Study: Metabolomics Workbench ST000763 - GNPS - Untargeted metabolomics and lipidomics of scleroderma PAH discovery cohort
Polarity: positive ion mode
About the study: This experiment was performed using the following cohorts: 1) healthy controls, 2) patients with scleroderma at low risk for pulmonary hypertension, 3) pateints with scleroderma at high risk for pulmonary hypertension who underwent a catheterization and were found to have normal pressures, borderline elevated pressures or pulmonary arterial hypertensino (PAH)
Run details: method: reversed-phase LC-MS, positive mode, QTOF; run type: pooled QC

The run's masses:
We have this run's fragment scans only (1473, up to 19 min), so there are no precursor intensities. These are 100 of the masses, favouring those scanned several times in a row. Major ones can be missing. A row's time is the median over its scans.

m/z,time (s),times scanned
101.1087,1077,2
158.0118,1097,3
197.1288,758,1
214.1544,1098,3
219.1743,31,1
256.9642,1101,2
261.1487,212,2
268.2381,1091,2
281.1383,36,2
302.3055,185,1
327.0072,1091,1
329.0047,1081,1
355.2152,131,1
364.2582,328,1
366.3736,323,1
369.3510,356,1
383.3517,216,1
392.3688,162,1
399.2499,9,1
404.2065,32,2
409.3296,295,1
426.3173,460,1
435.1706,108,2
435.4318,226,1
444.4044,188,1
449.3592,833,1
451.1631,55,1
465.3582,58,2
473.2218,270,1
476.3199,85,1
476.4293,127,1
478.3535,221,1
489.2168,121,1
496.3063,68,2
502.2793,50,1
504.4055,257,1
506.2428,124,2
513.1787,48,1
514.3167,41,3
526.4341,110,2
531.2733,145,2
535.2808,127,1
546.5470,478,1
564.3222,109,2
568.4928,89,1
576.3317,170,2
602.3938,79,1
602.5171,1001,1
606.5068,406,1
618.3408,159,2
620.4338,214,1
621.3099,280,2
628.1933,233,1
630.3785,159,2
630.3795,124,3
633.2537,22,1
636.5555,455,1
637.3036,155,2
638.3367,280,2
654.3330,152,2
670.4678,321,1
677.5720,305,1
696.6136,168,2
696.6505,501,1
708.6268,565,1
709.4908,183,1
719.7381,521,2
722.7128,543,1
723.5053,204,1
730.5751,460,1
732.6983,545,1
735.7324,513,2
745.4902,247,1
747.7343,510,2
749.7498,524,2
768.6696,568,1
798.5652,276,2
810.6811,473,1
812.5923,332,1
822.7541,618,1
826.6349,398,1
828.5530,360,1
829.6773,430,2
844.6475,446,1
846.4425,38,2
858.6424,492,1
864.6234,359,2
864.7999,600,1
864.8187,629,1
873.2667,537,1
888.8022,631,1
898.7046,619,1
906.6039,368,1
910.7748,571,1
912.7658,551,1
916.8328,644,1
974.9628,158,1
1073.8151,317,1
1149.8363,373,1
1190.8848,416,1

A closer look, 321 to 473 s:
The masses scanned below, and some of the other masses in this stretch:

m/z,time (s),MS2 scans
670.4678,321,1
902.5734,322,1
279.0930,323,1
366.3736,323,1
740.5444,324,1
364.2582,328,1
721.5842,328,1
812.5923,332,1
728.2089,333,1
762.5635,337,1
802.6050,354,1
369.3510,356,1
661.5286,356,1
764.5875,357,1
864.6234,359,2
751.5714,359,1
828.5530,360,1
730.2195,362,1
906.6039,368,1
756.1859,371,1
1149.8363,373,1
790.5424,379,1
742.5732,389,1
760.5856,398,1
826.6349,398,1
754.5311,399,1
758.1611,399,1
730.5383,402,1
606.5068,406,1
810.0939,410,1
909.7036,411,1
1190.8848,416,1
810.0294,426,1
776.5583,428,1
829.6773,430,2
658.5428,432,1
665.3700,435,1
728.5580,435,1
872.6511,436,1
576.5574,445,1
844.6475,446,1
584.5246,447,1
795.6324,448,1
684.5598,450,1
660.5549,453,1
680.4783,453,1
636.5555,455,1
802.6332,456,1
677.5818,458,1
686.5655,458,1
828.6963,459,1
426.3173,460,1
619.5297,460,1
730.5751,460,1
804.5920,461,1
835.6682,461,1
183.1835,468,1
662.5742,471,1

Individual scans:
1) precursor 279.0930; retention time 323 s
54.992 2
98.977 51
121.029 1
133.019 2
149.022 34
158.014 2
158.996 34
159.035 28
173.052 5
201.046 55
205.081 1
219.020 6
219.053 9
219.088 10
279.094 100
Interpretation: Triphenylphosphine oxide, O=P(c1ccccc1)(c1ccccc1)c1ccccc1 or a close isomer (C18H15OP, [M+H]+).

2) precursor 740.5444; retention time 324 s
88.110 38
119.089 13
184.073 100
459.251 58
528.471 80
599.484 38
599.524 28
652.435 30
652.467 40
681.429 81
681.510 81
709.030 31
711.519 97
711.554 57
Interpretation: Candidate ion formulas, none certain: C45H74NO7+, score 0.16. Precursor loses C2H8NO4P to 599.524.

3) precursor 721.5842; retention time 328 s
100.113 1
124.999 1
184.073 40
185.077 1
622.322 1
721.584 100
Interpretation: Likely formula C39H81N2O7P ([M+H]+, ion C39H82N2O7P+).
Peaks: 721.584 C39H82N2O7P+ precursor; 184.073 C5H15NO4P+

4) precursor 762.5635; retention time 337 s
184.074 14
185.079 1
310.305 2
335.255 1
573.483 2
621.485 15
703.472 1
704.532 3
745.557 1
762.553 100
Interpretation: A weak lead: PS O-35:1, C41H80NO9P, [M+H]+.
Peaks: 621.485 C34H70O7P+ loss of C7H11NO2; 184.074 C5H15NO4P+

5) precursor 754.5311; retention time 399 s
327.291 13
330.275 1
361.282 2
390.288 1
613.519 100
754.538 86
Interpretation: A weak lead: PE 35:1, C40H78NO8P, [M+Na]+. A better scan would help confirm this.
Peaks: 754.538 C40H78NNaO8P+ precursor; 613.519 C38H70NaO4+ loss of C2H8NO4P; 327.291 C20H39O3+

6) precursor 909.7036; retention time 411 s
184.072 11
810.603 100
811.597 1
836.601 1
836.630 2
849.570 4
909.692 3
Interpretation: Lipid PC 44:5 (C52H94NO8P, [M+NH4]+); chains and positions are not fixed.
Peaks: 810.603 C46H85NO8P+ loss of C6H13N

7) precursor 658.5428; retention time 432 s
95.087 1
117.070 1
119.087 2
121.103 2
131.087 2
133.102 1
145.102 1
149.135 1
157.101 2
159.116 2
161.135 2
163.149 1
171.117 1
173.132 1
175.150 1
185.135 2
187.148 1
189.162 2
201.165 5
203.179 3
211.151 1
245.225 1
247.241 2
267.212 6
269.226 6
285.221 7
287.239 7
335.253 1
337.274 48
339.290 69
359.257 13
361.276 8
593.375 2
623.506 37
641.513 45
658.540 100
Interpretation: Fragments are those of a diacylglycerol. Mass fits DG 38:6, C41H68O5, as [M+NH4]+.
Peaks: 658.540 C41H72NO5+ precursor; 641.513 C41H69O5+ loss of NH3; 623.506 C41H67O4+ loss of H2O + NH3; 361.276 C23H37O3+; 359.257 C23H35O3+; 339.290 C21H39O3+; 337.274 C21H37O3+; 285.221 C20H29O+; 269.226 C20H29+; 267.212 C20H27+; 201.165 C15H21+

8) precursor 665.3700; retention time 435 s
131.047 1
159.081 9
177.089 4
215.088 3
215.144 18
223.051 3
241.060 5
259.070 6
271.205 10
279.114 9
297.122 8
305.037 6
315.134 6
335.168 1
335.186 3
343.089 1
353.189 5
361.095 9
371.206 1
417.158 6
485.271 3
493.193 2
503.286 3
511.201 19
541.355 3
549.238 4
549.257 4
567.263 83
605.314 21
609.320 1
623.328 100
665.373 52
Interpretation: Best formula C38H45FN8O2 as [M+H]+; not identified further.
Peaks: 665.373 C38H46FN8O2+ precursor; 623.328 C35H40FN8O2+ loss of C3H6; 605.314 C35H38FN8O+ loss of C3H8O; 567.263 C31H32FN8O2+ loss of C7H14; 511.201 C27H24FN8O2+ loss of C11H22; 315.134 C18H15N6+; 279.114 C17H15N2O2+; 259.070 C9H7N8O2+; 159.081 C11H11O+

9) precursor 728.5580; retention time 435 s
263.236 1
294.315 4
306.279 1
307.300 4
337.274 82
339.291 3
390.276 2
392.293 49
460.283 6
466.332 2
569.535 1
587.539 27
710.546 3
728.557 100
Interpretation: Composition C41H79NO7P+; not identified further. Class: Glycerophospholipids.
Peaks: 728.557 C41H79NO7P+ precursor; 710.546 C41H77NO6P+ loss of H2O; 587.539 C39H71O3+ loss of C2H8NO4P; 460.283 C23H43NO6P+; 337.274 C21H37O3+; 307.300 C21H39O+; 294.315 C20H40N+

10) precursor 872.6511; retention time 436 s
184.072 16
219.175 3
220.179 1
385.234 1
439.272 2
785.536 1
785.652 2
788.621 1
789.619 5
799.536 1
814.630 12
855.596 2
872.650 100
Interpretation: Lipid: PC O-44:8 (C52H90NO7P, [M+H]+).
Peaks: 872.650 C52H91NO7P+ precursor; 789.619 C48H86O6P+ loss of C4H5NO; 219.175 C15H23O+; 184.072 C5H15NO4P+

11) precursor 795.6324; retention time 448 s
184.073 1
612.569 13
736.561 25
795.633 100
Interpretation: Likely formula C44H89N2O6P ([M+Na]+, ion C44H89N2NaO6P+).
Peaks: 795.633 C44H89N2NaO6P+ precursor; 736.561 C41H80NNaO6P+ loss of C3H9N

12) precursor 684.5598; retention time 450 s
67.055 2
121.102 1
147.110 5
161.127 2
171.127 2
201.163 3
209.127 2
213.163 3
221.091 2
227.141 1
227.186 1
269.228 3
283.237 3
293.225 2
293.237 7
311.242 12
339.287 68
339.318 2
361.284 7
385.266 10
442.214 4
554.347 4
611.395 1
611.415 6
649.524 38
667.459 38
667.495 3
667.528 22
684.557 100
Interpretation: Composition C43H74NO5+; not identified further. A better scan would help confirm this.

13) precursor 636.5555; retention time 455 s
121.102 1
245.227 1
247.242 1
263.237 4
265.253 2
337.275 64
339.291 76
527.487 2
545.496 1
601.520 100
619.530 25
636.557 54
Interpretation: DG 18:1_18:2, C39H70O5, [M+NH4]+; diacylglycerol by its class-specific fragments.
Peaks: 636.557 C39H74NO5+ precursor; 619.530 C39H71O5+ loss of NH3; 601.520 C39H69O4+ loss of H2O + NH3; 339.291 C21H39O3+; 337.275 C21H37O3+

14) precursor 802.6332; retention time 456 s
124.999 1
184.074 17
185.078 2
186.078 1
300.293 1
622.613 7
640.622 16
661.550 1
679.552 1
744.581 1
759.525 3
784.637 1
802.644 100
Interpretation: Lipid: PC 37:1 (C45H88NO8P, [M+H]+).
Peaks: 640.622 C40H82NO4+ loss of C5H7O4P; 622.613 C40H80NO3+ loss of C5H9O5P; 184.074 C5H15NO4P+; 124.999 C2H6O4P+

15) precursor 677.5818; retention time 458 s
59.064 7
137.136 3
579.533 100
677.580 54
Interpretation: Composition C41H77N2O5+; not identified further. Another ion of the same compound would help confirm this.
Peaks: 677.580 C41H77N2O5+ precursor; 579.533 C37H71O4+ loss of C4H6N2O

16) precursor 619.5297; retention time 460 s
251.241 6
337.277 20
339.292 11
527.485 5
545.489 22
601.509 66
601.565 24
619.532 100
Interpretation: Elutes with scan 13, and together they fit one molecule, C39H70O5, as [M+NH4]+ there and [M+H]+ here. The ion is then C39H71O5+.

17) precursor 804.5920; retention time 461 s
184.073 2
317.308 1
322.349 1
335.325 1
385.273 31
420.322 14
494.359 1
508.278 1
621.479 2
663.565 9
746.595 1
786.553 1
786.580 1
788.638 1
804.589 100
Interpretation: Composition C47H83NO7P+; not identified further.
Peaks: 804.589 C47H83NO7P+ precursor; 420.322 C22H47NO4P+; 322.349 C22H44N+; 184.073 C5H15NO4P+

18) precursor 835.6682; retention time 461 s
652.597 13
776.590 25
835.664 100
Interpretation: Lipid SM 42:2;O2 (C47H93N2O6P, [M+Na]+); chains and positions are not fixed.
Peaks: 835.664 C47H93N2NaO6P+ precursor; 776.590 C44H84NNaO6P+ loss of C3H9N

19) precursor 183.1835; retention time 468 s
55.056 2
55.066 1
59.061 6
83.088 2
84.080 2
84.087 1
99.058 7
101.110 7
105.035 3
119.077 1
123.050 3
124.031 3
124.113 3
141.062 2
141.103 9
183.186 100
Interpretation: By mass alone: 84.080 C5H10N+. Commonly read as 84.080 (lysine or pipecolate immonium), though other structures fit.

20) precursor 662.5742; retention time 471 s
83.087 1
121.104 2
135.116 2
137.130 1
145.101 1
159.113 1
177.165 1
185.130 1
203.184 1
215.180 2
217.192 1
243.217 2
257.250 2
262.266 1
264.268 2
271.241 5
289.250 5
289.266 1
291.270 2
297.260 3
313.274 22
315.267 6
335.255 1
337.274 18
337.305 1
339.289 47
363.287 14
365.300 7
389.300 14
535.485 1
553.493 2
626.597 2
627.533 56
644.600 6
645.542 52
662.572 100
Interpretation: Lipid: DG 38:4 (C41H72O5, [M+NH4]+).
Peaks: 662.572 C41H76NO5+ precursor; 645.542 C41H73O5+ loss of NH3; 627.533 C41H71O4+ loss of H2O + NH3; 339.289 C21H39O3+; 337.274 C21H37O3+; 315.267 C22H35O+; 313.274 C19H37O3+; 297.260 C22H33+; 271.241 C20H31+; 264.268 C18H34N+

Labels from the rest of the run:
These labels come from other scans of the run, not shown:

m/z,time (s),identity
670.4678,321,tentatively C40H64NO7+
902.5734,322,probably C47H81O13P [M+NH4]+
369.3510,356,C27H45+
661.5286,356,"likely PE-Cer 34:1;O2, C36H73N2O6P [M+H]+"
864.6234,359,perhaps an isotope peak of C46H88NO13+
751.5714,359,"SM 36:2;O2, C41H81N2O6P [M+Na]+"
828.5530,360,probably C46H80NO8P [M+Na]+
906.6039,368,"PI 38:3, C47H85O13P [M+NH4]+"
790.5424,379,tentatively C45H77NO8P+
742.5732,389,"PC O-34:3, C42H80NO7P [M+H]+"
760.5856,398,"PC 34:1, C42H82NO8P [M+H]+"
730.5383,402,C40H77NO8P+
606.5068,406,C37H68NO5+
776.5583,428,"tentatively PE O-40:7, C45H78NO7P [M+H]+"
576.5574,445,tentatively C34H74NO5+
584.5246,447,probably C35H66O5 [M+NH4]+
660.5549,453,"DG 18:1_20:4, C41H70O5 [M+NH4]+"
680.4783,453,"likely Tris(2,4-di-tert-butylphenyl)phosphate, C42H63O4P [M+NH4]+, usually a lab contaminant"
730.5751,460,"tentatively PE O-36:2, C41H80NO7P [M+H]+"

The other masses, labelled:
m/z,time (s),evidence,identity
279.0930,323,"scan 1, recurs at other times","likely Triphenylphosphine oxide or an isomer, C18H15OP [M+H]+, usually a lab contaminant (perhaps background, or a peak's tail)"
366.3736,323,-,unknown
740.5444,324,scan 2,unknown
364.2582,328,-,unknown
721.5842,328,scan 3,probably C39H81N2O7P [M+H]+
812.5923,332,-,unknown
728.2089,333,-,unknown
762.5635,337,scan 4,"tentatively PS O-35:1, C41H80NO9P [M+H]+"
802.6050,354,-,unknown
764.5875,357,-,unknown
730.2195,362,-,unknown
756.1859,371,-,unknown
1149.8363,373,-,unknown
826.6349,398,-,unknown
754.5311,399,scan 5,"tentatively PE 35:1, C40H78NO8P [M+Na]+"
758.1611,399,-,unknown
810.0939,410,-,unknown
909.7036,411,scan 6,"PC 44:5, C52H94NO8P [M+NH4]+"
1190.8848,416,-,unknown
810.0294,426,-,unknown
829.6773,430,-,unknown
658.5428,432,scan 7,"DG 38:6, C41H68O5 [M+NH4]+"
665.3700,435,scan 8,probably C38H45FN8O2 [M+H]+
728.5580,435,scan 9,C41H79NO7P+
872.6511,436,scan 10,"PC O-44:8, C52H90NO7P [M+H]+"
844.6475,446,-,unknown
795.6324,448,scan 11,probably C44H89N2O6P [M+Na]+
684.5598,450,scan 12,probably C43H74NO5+
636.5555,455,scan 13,"DG 18:1_18:2, C39H70O5 [M+NH4]+"
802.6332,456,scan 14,"PC 37:1, C45H88NO8P [M+H]+"
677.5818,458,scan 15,probably C41H77N2O5+
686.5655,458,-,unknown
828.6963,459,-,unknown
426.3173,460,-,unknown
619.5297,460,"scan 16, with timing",probably [M+H]+ of the molecule that gives 636.5555 (DG 18:1_18:2)
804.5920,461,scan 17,C47H83NO7P+
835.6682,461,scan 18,"SM 42:2;O2, C47H93N2O6P [M+Na]+"
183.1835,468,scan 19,unknown
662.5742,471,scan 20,"DG 38:4, C41H72O5 [M+NH4]+"

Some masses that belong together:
- At 455 s, 2 masses probably come from one molecule, DG 18:1_18:2 (C39H70O5): 636.5555 [M+NH4]+ and 619.5297 [M+H]+.